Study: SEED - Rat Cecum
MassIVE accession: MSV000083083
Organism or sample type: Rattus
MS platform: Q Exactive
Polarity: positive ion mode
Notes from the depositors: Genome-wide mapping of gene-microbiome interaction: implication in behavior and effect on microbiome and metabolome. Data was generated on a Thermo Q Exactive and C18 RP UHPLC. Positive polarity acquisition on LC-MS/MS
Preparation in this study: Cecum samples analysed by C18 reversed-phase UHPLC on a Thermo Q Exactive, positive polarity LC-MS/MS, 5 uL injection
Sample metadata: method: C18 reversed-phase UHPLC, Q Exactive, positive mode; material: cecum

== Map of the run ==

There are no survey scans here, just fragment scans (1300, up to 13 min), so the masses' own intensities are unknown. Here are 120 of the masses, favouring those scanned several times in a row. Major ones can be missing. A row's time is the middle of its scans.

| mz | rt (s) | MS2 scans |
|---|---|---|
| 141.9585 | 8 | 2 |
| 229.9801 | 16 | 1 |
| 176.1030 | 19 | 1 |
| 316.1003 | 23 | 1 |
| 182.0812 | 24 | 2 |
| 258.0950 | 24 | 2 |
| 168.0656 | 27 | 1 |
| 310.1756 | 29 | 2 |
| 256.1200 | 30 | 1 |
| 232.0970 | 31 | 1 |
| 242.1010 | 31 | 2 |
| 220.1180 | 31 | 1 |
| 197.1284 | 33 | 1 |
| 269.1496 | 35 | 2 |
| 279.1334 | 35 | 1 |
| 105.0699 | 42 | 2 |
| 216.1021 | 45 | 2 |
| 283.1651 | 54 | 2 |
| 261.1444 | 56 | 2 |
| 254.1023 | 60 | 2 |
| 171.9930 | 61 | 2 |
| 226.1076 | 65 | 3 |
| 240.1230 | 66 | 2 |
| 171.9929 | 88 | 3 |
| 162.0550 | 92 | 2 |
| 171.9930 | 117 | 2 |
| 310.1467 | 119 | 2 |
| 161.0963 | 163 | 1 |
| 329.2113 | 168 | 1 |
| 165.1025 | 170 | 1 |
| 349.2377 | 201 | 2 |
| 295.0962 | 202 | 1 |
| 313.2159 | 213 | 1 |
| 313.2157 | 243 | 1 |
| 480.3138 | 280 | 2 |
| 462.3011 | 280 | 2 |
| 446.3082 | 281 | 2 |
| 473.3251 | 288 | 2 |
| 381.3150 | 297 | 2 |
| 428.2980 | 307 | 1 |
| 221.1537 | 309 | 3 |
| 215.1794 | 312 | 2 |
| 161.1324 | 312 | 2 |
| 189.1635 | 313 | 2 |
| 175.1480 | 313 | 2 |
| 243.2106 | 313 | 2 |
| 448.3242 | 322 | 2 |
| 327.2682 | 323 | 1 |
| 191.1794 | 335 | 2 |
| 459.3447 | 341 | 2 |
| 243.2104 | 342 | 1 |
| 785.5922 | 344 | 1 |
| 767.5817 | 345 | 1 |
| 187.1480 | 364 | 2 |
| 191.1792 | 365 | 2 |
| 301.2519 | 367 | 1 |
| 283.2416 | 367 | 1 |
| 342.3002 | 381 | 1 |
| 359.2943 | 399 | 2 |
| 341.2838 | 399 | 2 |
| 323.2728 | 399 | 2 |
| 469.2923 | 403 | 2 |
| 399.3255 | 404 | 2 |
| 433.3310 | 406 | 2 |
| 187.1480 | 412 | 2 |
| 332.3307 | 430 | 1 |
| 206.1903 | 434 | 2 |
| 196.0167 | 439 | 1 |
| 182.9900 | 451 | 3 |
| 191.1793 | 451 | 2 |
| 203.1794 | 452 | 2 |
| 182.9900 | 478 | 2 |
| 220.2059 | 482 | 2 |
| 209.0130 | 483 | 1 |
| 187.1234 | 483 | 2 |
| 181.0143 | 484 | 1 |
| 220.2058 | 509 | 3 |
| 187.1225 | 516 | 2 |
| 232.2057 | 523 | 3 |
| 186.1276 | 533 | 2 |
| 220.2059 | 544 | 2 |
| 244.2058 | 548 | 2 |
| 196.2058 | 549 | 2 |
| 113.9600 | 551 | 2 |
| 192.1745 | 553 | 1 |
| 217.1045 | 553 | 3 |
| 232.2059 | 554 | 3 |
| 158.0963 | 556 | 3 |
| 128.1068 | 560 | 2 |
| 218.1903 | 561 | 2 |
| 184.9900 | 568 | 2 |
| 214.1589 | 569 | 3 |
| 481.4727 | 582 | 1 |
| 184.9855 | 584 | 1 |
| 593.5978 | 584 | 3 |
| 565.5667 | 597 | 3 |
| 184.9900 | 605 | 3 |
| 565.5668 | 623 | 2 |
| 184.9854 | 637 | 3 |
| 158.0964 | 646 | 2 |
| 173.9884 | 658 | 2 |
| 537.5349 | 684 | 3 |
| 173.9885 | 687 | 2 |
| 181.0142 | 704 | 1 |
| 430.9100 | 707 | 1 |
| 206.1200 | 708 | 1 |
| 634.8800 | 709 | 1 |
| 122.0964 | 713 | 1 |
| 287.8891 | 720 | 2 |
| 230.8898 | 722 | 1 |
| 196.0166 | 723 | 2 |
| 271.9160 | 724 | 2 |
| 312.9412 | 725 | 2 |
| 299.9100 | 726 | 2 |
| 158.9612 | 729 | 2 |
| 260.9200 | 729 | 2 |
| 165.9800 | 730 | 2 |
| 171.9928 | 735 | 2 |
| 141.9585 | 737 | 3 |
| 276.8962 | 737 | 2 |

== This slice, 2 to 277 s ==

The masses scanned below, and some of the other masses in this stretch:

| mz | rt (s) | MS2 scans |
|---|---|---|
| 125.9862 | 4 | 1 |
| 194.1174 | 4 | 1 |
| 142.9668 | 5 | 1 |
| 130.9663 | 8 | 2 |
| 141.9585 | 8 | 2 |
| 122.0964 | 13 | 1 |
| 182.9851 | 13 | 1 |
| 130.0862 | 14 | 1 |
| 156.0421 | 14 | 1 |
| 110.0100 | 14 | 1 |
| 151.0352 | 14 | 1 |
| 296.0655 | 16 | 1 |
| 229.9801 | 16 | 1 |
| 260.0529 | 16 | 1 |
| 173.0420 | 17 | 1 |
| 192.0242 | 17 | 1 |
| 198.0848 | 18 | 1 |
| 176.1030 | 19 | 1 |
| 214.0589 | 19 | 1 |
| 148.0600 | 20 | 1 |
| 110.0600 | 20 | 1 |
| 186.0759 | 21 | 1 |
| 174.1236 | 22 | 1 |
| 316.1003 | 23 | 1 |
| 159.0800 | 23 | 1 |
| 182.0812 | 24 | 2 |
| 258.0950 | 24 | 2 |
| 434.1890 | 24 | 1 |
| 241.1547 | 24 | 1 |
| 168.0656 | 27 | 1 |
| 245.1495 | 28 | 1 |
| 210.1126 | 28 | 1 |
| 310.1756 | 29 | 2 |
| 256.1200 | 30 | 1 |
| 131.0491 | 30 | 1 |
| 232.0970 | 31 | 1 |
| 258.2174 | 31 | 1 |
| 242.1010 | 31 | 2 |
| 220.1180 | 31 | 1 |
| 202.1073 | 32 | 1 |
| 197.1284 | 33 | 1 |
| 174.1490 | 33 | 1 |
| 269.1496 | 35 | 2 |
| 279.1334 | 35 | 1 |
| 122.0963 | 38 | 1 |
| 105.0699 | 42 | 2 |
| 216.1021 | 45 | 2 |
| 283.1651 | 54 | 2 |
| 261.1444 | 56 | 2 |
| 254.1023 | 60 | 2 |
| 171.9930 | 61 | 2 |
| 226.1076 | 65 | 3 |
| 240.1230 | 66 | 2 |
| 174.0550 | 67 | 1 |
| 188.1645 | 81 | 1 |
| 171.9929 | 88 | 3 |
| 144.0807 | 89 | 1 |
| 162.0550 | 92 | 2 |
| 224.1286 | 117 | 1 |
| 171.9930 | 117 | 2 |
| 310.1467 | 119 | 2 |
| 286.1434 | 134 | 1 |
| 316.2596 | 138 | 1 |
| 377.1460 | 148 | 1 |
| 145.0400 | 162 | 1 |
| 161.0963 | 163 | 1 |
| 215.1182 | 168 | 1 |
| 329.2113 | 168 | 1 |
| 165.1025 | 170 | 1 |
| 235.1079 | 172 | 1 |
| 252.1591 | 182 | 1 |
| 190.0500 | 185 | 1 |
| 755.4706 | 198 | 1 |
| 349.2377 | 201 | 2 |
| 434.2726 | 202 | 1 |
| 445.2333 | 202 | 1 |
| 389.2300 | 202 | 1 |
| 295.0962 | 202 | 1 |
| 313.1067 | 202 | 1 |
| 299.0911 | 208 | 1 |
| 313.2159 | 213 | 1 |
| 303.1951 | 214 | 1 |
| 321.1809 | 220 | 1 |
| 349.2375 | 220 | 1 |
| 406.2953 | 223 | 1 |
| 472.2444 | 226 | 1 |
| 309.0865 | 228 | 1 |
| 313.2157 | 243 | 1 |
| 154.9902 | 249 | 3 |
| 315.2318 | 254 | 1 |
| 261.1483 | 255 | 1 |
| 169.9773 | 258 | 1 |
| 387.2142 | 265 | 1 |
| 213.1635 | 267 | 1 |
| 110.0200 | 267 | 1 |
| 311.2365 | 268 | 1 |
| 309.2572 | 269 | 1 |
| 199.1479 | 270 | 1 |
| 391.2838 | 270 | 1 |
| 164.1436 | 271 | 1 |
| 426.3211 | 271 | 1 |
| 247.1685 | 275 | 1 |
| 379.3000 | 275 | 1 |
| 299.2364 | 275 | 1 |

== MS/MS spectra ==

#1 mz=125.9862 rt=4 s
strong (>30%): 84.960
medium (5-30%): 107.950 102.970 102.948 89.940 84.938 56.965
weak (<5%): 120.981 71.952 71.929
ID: Reads as inorganic or metal-containing ion. Confidence 0.80.

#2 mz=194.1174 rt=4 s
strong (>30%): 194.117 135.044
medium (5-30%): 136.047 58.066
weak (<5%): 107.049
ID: [M]+ of C11H16NO2; best candidate, uncertain: (4-carboxyphenyl)methyl-trimethylazanium, C[N+](C)(C)Cc1ccc(C(=O)O)cc1. Confidence 0.58.
Structure candidates for C11H16NO2 [M]+, most likely first: (4-carboxyphenyl)methyl-trimethylazanium, C[N+](C)(C)Cc1ccc(C(=O)O)cc1, p=58% | (3-carboxyphenyl)methyl-trimethylazanium, C[N+](C)(C)Cc1cccc(C(=O)O)c1, p=6% | none of these, p=36%
Peaks: 58.066: C3H8N+ | 107.049: C7H7O+ (loss of C4H9NO) | 135.044: C8H7O2+ (loss of C3H9N) | 194.117: C11H16NO2+ (precursor)

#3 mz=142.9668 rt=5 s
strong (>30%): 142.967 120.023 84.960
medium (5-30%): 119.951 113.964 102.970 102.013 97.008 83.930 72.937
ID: Reads as inorganic or metal-containing ion. Confidence 0.80.

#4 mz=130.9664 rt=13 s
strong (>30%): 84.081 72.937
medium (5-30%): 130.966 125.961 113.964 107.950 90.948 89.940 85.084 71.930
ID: Reads as iron adduct ion (FeC2H5NO2+). Confidence 0.97.

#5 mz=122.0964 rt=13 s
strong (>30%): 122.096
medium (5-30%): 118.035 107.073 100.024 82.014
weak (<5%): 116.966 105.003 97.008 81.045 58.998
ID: C8H12N+; most likely C8H11N as [M+H]+. No structure assigned.

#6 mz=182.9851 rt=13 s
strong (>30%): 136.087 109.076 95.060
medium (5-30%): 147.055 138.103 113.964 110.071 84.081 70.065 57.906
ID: Reads as inorganic or metal-containing ion. A better scan would help confirm this. Confidence 0.78.

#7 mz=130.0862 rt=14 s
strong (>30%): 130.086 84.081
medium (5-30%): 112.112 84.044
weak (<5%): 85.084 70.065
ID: [M+H]+ of C6H11NO2; best candidate, uncertain: Pipecolic acid, O=C(O)C1CCCCN1. Confidence 0.69. Class: Carboxylic acids and derivatives.
Structure candidates for C6H11NO2 [M+H]+, most likely first: Pipecolic acid, O=C(O)C1CCCCN1, p=69% | none of these, p=31%
Peaks: 84.044: C4H6NO+ (loss of C2H6O) | 84.081: C5H10N+ (loss of CH2O2) | 130.086: C6H12NO2+ (precursor)

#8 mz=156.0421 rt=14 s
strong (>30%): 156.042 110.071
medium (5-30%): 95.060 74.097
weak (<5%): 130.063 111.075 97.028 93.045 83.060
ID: Reads as inorganic or metal-containing ion. A better scan would help confirm this. Confidence 0.78.

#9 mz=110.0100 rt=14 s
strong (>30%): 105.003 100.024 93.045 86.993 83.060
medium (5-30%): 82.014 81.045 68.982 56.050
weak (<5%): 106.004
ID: Not annotated.

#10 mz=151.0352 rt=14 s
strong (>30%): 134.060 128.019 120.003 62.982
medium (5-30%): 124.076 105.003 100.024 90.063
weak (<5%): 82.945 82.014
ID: Reads as magnesium adduct ion (MgC5H7N2O2+). Confidence 0.65.

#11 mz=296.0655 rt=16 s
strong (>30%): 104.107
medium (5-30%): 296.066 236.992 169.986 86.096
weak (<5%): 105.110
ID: [M+K]+ of C8H20NO6P, probably Glycero-3-phosphocholine, C[N+](C)(C)CCOP(=O)([O-])OCC(O)CO. Confidence 0.78.
Structure candidates for C8H20NO6P [M+K]+, most likely first: Glycero-3-phosphocholine, C[N+](C)(C)CCOP(=O)([O-])OCC(O)CO, p=78% | none of these, p=22%
Peaks: 86.096: C5H12N+ | 104.107: C5H14NO+ choline | 236.992: C5H11KO6P+ from *CCOP(=O)([O-])OCC(O)CO | 296.066: C8H20KNO6P+ (precursor)

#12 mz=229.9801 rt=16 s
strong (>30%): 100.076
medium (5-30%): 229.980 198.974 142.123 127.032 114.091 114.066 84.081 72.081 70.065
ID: Unknown.

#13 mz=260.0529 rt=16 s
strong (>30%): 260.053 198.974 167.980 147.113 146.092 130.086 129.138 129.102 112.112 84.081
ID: Ion formula probably C11H11NNaO5+. Another ion of the same compound would help confirm this. Much of the strong signal is not assigned to this ion.

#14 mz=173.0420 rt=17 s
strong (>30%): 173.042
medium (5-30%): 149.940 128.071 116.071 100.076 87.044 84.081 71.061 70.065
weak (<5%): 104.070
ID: Low-mass fragments fit 87.044 C4H7O2+.

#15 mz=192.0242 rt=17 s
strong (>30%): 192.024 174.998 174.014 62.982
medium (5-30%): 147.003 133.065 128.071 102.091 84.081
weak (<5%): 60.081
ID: Mass differences fit NH3 to 174.998, H2O to 174.014, CH3NO to 147.003, C5H7NO3 to 62.982.

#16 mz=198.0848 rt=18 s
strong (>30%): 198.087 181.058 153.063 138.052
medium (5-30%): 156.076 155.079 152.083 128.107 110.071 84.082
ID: C6H13N3O3, [M+Na]+: Citrulline or an isomer (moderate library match). NC(=O)NCCCC(N)C(=O)O. Belongs to Carboxylic acids and derivatives.
Peaks: 138.052: C5H9NNaO2+ (loss of CH4N2O) | 153.063: C5H10N2NaO2+ (loss of CH3NO) | 155.079: C5H12N2NaO2+ (loss of HNCO) | 181.058: C6H10N2NaO3+ (loss of NH3) | 198.087: C6H13N3NaO3+ (precursor)

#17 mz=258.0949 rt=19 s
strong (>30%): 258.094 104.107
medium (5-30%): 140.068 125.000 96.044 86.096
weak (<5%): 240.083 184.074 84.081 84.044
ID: Ion formula probably C9H17NNaO6+. Another ion of the same compound would help confirm this. Confidence 0.67.
Peaks: 84.081: C5H10N+ | 86.096: C5H12N+ | 96.044: C5H6NO+ | 104.107: C5H14NO+ | 140.068: C5H11NNaO2+ | 258.094: C9H17NNaO6+ (precursor)

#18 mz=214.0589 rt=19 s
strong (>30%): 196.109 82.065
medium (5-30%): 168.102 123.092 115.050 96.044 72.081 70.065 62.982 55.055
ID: Elutes with scan 16, and the two masses fit one molecule, C6H13N3O3, as [M+Na]+ there and [M+K]+ here. That would make the ion C6H13KN3O3+.
Structure candidates for C6H13N3O3 [M+K]+, most likely first: Citrulline, NC(=O)NCCCC(N)C(=O)O, p=18% | none of these, p=82%
Peaks: 55.055: C4H7+ | 70.065: C4H8N+ | 72.081: C4H10N+ | 82.065: C5H8N+ | 96.044: C5H6NO+ | 115.050: C4H7N2O2+ (loss of C2H6KNO)

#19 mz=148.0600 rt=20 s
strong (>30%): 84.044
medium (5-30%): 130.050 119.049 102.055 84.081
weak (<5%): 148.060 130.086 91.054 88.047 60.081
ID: Level 3: C5H9NO4 | [M+H]+ | glutamic acid or isomer | OC(=O)CCC(N)C(=O)O. Compound class: Organic acids and derivatives / Carboxylic acids and derivatives.
Peaks: 84.044: C4H6NO+ (loss of CH2O2 + H2O) | 102.055: C4H8NO2+ (loss of CH2O2) | 130.050: C5H8NO3+ (loss of H2O) | 148.060: C5H10NO4+ (precursor)

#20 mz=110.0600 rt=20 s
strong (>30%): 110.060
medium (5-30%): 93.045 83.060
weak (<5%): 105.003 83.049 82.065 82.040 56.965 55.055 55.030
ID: Ion formula probably C6H8NO+.

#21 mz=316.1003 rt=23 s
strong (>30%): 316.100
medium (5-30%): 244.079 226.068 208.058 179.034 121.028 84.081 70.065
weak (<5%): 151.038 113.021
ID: [M+Na]+ of C11H19NO8; best candidate, uncertain: N-Acetylmuramic Acid, CC(=O)NC1C(O)OC(CO)C(O)C1OC(C)C(=O)O. Confidence 0.64. Class: Organooxygen compounds.
Structure candidates for C11H19NO8 [M+Na]+, most likely first: N-Acetylmuramic Acid, CC(=O)NC1C(O)OC(CO)C(O)C1OC(C)C(=O)O, p=77% | none of these, p=23%
Peaks: 70.065: C4H8N+ | 84.081: C5H10N+ | 113.021: C3H6NaO3+ | 121.028: C7H5O2+ | 151.038: C8H7O3+ | 179.034: C9H7O4+ | 208.058: C8H11NNaO4+ | 226.068: C8H13NNaO5+ (loss of C3H6O3) | 244.079: C8H15NNaO6+ (loss of C3H4O2) | 316.100: C11H19NNaO8+ (precursor)

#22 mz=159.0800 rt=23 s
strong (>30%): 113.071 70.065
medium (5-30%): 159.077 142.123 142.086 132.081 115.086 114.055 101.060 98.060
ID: Unassigned.

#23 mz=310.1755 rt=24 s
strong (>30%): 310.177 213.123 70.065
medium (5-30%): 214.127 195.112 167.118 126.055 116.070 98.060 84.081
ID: Likely Pro-Pro-Pro, O=C(O)C1CCCN1C(=O)C1CCCN1C(=O)C1CCCN1 or a close isomer (C15H23N3O4, [M+H]+). Confidence 0.79. Class: Polypeptides.
Peaks: 70.065: C4H8N+ | 84.081: C5H10N+ | 98.060: C5H8NO+ | 116.070: C5H10NO2+ | 126.055: C6H8NO2+ | 167.118: C9H15N2O+ | 195.112: C10H15N2O2+ | 213.123: C10H17N2O3+ (loss of C5H7NO) | 310.177: C15H24N3O4+ (precursor)

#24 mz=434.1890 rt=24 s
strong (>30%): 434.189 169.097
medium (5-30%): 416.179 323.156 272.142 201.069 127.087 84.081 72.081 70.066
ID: C17H32N5O4S2+; most likely C17H31N5O4S2 as [M+H]+. No structure assigned. Confidence 0.85. Class: Carboxylic acids and derivatives.
Peaks: 70.066: C4H8N+ | 72.081: C4H10N+ | 84.081: C5H10N+ | 127.087: C6H11N2O+ | 169.097: C8H13N2O2+ | 201.069: C8H13N2O2S+ | 272.142: C12H22N3O2S+ | 323.156: C12H27N4O2S2+ | 416.179: C17H30N5O3S2+ (loss of H2O) | 434.189: C17H32N5O4S2+ (precursor)

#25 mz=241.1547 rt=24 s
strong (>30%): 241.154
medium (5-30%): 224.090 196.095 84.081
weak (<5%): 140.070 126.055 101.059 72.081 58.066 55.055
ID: Ion formula probably C12H21N2O3+. A better scan would help confirm this. Confidence 0.77.
Peaks: 55.055: C4H7+ | 58.066: C3H8N+ | 72.081: C4H10N+ | 84.081: C5H10N+ | 101.059: C5H9O2+ | 126.055: C6H8NO2+ | 140.070: C7H10NO2+ | 241.154: C12H21N2O3+ (precursor)

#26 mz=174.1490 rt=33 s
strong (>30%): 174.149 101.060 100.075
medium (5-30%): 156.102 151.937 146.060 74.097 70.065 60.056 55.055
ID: C9H20NO2+; most likely C9H19NO2 as [M+H]+. No structure assigned. Confidence 0.92.
Peaks: 55.055: C4H7+ | 70.065: C4H8N+ | 74.097: C4H12N+ | 100.075: C5H10NO+ (loss of C4H10O) | 101.060: C5H9O2+ (loss of C4H11N) | 174.149: C9H20NO2+ (precursor)

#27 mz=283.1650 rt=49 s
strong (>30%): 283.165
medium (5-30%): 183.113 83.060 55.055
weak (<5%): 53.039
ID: Composition C14H23N2O4+; not identified further. Another ion of the same compound would help confirm this. Confidence 0.92.
Peaks: 53.039: C4H5+ | 55.055: C4H7+ | 83.060: C4H7N2+ | 183.113: C9H15N2O2+ | 283.165: C14H23N2O4+ (precursor)

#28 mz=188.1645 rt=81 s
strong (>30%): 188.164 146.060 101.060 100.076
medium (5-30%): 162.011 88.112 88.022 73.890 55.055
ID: C10H22NO2+; most likely C10H21NO2 as [M+H]+. No structure assigned. Confidence 0.97.
Peaks: 55.055: C4H7+ | 88.112: C5H14N+ | 100.076: C5H10NO+ (loss of C5H12O) | 101.060: C5H9O2+ (loss of C5H13N) | 188.164: C10H22NO2+ (precursor)

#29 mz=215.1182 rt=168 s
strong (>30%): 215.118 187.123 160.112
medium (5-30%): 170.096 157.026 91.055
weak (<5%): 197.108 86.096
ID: Composition C13H15N2O+; not identified further. Confidence 0.97.
Peaks: 91.055: C7H7+ | 160.112: C11H14N+ (loss of C2HNO) | 170.096: C12H12N+ (loss of CH3NO) | 187.123: C12H15N2+ (loss of CO) | 197.108: C13H13N2+ (loss of H2O) | 215.118: C13H15N2O+ (precursor)

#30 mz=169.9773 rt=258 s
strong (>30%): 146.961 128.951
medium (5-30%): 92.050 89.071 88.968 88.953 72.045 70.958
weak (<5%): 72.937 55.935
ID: Reads as inorganic or metal-containing ion. Confidence 0.80.

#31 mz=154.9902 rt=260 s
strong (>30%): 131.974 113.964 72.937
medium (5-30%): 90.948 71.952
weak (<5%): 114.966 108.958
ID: Reads as inorganic or metal-containing ion. Confidence 0.80.

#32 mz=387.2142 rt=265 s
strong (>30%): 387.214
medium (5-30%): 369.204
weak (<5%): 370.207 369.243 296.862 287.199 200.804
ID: C21H32NaO5+; most likely C21H32O5 as [M+Na]+. No structure assigned. Confidence 0.96.
Structure candidates for C21H32O5 [M+Na]+, most likely first: Tetrahydrocortisone, CC12CCC(O)CC1CCC1C2C(=O)CC2(C)C1CCC2(O)C(=O)CO, p=36% | BCA 2, CC(=CCCC(C)C1=CCC(C)(O)C1CC1=C(O)C(O)CCC1=O)CO, p=4% | none of these, p=60%
Peaks: 287.199: C17H28NaO2+ | 369.204: C21H30NaO4+ (loss of H2O) | 387.214: C21H32NaO5+ (precursor)

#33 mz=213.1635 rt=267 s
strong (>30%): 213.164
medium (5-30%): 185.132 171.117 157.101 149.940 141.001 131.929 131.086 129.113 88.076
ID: Composition C16H21+; not identified further.

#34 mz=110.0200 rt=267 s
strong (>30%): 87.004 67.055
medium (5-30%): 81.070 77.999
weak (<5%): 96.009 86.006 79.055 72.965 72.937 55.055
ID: Reads as inorganic or metal-containing ion. A better scan would help confirm this. Confidence 0.90.

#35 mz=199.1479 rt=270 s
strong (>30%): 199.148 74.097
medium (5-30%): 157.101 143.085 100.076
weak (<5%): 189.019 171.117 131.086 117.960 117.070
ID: Composition C15H19+; not identified further. Confidence 1.00.
Peaks: 117.070: C9H9+ (loss of C6H10) | 131.086: C10H11+ (loss of C5H8) | 143.085: C11H11+ (loss of C4H8) | 157.101: C12H13+ (loss of C3H6) | 171.117: C13H15+ (loss of C2H4) | 199.148: C15H19+ (precursor)

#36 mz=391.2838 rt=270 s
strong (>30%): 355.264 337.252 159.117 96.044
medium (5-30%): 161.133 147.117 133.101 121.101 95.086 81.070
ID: C24H39O4+; most likely C24H38O4 as [M+H]+. No structure assigned. Confidence 0.77. Class: Steroids and steroid derivatives.
Structure candidates for C24H38O4 [M+H]+, most likely first: 3alpha,12beta-Dihydroxy-5beta-chol-9(11)-en-24-oic Acid, CC(CCC(=O)O)C1CCC2C3CCC4CC(O)CCC4(C)C3=CC(O)C12C, p=15% | 3beta-Hydroxy-11-oxo-5beta-cholan-24-oic Acid, CC(CCC(=O)O)C1CCC2C3CCC4CC(O)CCC4(C)C3C(=O)CC12C, p=8% | 3alpha,7beta-Dihydroxy-5beta-chol-22-en-24-oic Acid, CC(C=CC(=O)O)C1CCC2C3C(O)CC4CC(O)CCC4(C)C3CCC12C, p=6% | 7beta-Hydroxy-12-oxo-5beta-cholan-24-oic Acid, CC(CCC(=O)O)C1CCC2C3C(O)CC4CCCCC4(C)C3CC(=O)C12C, p=5% | 3beta,6beta-Dihydroxychol-4-en-24-oic Acid, CC(CCC(=O)O)C1CCC2C3CC(O)C4=CC(O)CCC4(C)C3CCC12C, p=4% | none of these, p=62%
Peaks: 81.070: C6H9+ | 95.086: C7H11+ | 121.101: C9H13+ | 133.101: C10H13+ | 147.117: C11H15+ | 159.117: C12H15+ | 161.133: C12H17+ | 337.252: C24H33O+ (loss of 3 H2O) | 355.264: C24H35O2+ (loss of 2 H2O)

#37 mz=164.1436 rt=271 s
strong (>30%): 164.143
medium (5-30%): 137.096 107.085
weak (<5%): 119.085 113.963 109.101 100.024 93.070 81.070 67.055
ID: Composition C11H18N+; not identified further. Confidence 0.99.
Peaks: 67.055: C5H7+ (loss of C6H11N) | 81.070: C6H9+ (loss of C5H9N) | 93.070: C7H9+ (loss of C4H9N) | 107.085: C8H11+ (loss of C3H7N) | 109.101: C8H13+ (loss of C3H5N) | 119.085: C9H11+ (loss of C2H7N) | 164.143: C11H18N+ (precursor)

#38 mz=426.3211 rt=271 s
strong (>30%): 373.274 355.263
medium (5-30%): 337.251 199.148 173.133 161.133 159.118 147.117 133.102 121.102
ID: [M+NH4]+ of C24H40O5, probably Muricholic acid, CC(CCC(=O)O)C1CCC2C3C(O)C(O)C4CC(O)CCC4(C)C3CCC12C. Confidence 0.72. Class: Steroids and steroid derivatives.
Structure candidates for C24H40O5 [M+NH4]+, most likely first: Muricholic acid, CC(CCC(=O)O)C1CCC2C3C(O)C(O)C4CC(O)CCC4(C)C3CCC12C, p=72% | CC(CCC(=O)O)C1CCC2C3C(O)CC4CC(O)CCC4(C)C3C(O)CC12C, p=5% | none of these, p=23%
Peaks: 121.102: C9H13+ | 133.102: C10H13+ | 147.117: C11H15+ | 159.118: C12H15+ | 161.133: C12H17+ | 173.133: C13H17+ | 199.148: C15H19+ | 355.263: C24H35O2+ | 373.274: C24H37O3+ (loss of 2 H2O + NH3)

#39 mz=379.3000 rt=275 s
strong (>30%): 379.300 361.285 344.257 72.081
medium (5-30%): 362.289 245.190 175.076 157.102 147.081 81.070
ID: Low-mass fragments fit 81.070 C6H9+, 72.081 C4H10N+.

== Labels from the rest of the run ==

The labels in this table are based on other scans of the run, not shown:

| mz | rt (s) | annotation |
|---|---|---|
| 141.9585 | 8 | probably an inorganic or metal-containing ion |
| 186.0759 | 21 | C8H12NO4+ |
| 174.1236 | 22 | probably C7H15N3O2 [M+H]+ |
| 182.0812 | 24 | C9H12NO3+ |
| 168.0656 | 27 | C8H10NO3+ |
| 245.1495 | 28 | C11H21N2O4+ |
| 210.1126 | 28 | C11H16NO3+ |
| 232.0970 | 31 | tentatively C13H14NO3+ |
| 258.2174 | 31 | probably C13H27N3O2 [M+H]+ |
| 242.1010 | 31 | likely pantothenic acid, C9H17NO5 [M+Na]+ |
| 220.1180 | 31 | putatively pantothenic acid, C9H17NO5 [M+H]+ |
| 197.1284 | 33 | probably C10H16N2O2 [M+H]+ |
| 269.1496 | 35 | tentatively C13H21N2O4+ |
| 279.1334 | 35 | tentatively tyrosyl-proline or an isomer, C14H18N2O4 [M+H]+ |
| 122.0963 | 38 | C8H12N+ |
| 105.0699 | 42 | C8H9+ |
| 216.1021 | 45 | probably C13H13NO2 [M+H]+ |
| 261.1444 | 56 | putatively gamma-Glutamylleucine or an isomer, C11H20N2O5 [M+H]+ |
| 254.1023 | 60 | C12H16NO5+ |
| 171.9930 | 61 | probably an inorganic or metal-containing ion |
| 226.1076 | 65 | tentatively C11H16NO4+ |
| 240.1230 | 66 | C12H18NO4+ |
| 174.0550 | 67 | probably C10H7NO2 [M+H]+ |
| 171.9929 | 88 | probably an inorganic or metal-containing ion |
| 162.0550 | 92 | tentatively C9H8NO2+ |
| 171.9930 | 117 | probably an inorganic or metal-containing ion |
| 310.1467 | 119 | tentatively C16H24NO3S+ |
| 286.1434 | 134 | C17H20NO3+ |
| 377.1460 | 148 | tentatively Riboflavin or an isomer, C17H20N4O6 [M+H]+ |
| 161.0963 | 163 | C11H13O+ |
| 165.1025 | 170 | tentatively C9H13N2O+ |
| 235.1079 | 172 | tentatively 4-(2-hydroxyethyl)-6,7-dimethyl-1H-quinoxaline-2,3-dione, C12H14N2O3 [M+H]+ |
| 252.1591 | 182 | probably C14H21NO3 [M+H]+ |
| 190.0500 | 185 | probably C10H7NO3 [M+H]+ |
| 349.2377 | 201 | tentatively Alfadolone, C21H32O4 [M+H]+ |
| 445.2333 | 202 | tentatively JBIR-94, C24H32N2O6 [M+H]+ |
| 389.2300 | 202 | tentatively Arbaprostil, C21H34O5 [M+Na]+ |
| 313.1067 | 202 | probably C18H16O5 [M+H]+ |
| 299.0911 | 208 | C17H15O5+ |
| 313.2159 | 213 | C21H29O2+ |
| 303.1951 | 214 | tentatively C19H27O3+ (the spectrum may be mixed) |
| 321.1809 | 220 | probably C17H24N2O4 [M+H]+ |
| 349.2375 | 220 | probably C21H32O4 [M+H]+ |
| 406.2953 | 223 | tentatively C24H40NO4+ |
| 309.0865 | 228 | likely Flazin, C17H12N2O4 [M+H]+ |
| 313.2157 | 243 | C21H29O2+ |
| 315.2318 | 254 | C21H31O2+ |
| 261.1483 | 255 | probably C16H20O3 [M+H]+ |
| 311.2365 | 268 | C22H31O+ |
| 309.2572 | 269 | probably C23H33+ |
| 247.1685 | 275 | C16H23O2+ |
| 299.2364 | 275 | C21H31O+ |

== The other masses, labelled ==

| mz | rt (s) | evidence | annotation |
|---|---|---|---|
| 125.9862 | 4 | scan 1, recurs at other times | probably an inorganic or metal-containing ion (perhaps background, or a peak's tail) |
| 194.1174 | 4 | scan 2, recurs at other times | tentatively (4-carboxyphenyl)methyl-trimethylazanium, C11H16NO2 [M]+, usually a lab contaminant (perhaps background, or a peak's tail) |
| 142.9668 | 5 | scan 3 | probably an inorganic or metal-containing ion |
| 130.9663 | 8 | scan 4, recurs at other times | probably an iron adduct ion (perhaps background, or a peak's tail) |
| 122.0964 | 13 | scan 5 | probably C8H11N [M+H]+ |
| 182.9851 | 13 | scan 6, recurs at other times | probably an inorganic or metal-containing ion (perhaps background, or a peak's tail) |
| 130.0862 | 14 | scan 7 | tentatively Pipecolic acid, C6H11NO2 [M+H]+ |
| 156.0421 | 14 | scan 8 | probably an inorganic or metal-containing ion |
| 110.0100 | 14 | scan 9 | not assigned |
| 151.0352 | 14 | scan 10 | probably a magnesium adduct ion |
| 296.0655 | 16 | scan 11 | likely Glycero-3-phosphocholine, C8H20NO6P [M+K]+ |
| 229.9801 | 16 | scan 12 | not assigned |
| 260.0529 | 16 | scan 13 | tentatively C11H11NNaO5+ (the spectrum may be mixed) |
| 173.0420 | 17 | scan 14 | not assigned |
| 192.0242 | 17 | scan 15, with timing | probably [M+2Na-H]+ of the molecule that gives 148.0600 (tentatively glutamic acid or an isomer) |
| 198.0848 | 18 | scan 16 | tentatively Citrulline or an isomer, C6H13N3O3 [M+Na]+ |
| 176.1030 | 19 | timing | probably [M+H]+ of the molecule that gives 198.0848 (tentatively Citrulline or an isomer) |
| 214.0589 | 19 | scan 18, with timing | probably [M+K]+ of the molecule that gives 198.0848 (tentatively Citrulline or an isomer) |
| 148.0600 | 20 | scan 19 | tentatively glutamic acid or an isomer, C5H9NO4 [M+H]+ |
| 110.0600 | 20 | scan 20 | tentatively C6H8NO+ |
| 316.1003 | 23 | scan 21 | tentatively N-Acetylmuramic Acid, C11H19NO8 [M+Na]+ |
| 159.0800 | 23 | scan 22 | not assigned |
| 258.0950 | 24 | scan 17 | tentatively C9H17NNaO6+ |
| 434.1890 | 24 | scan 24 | probably C17H31N5O4S2 [M+H]+ |
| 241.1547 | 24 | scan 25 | tentatively C12H21N2O3+ |
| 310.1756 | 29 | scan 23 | likely Pro-Pro-Pro or an isomer, C15H23N3O4 [M+H]+ |
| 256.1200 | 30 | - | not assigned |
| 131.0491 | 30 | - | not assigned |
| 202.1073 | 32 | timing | probably [M+H-H2O]+ of the molecule that gives 220.1180 (putatively pantothenic acid) |
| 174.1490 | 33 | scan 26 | probably C9H19NO2 [M+H]+ |
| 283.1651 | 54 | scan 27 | probably C14H23N2O4+ |
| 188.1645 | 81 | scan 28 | probably C10H21NO2 [M+H]+ |
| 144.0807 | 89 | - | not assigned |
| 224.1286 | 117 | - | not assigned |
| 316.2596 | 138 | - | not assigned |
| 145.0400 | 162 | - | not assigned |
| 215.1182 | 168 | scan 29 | C13H15N2O+ |
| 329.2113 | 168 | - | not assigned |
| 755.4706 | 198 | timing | probably [2M+Na]+ of the molecule that gives 389.2300 (tentatively Arbaprostil) |
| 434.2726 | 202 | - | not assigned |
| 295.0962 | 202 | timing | probably [M+H-H2O]+ of the molecule that gives 313.1067 (C18H16O5) |
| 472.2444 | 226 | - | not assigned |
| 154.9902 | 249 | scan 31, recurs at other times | probably an inorganic or metal-containing ion (perhaps background, or a peak's tail) |
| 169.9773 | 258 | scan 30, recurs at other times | probably an inorganic or metal-containing ion (perhaps background, or a peak's tail) |
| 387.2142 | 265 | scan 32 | probably C21H32O5 [M+Na]+ |
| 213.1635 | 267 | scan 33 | probably C16H21+ |
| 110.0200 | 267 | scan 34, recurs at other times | probably an inorganic or metal-containing ion (perhaps background, or a peak's tail) |
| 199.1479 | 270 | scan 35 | C15H19+ |
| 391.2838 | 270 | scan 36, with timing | probably [M+H-H2O]+ of the molecule that gives 426.3211 (likely Muricholic acid) |
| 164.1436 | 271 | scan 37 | C11H18N+ |
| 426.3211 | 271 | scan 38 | likely Muricholic acid, C24H40O5 [M+NH4]+ |
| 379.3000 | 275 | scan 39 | not assigned |

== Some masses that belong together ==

- At 18 s, 3 masses probably come from one molecule, tentatively Citrulline or an isomer (C6H13N3O3): 198.0848 [M+Na]+, 176.1030 [M+H]+ and 214.0589 [M+K]+.
- At 20 s, 2 masses probably come from one molecule, tentatively glutamic acid or an isomer (C5H9NO4): 148.0600 [M+H]+ and 192.0242 [M+2Na-H]+.
- At 31 s, 2 masses probably come from one molecule, putatively pantothenic acid (C9H17NO5): 220.1180 [M+H]+ and 202.1073 [M+H-H2O]+.
- At 202 s, 2 masses probably come from one molecule, tentatively Arbaprostil (C21H34O5): 389.2300 [M+Na]+ and 755.4706 [2M+Na]+.
- At 202 s, 2 masses probably come from one molecule, C18H16O5: 313.1067 [M+H]+ and 295.0962 [M+H-H2O]+.
- At 271 s, 2 masses probably come from one molecule, likely Muricholic acid (C24H40O5): 426.3211 [M+NH4]+ and 391.2838 [M+H-H2O]+.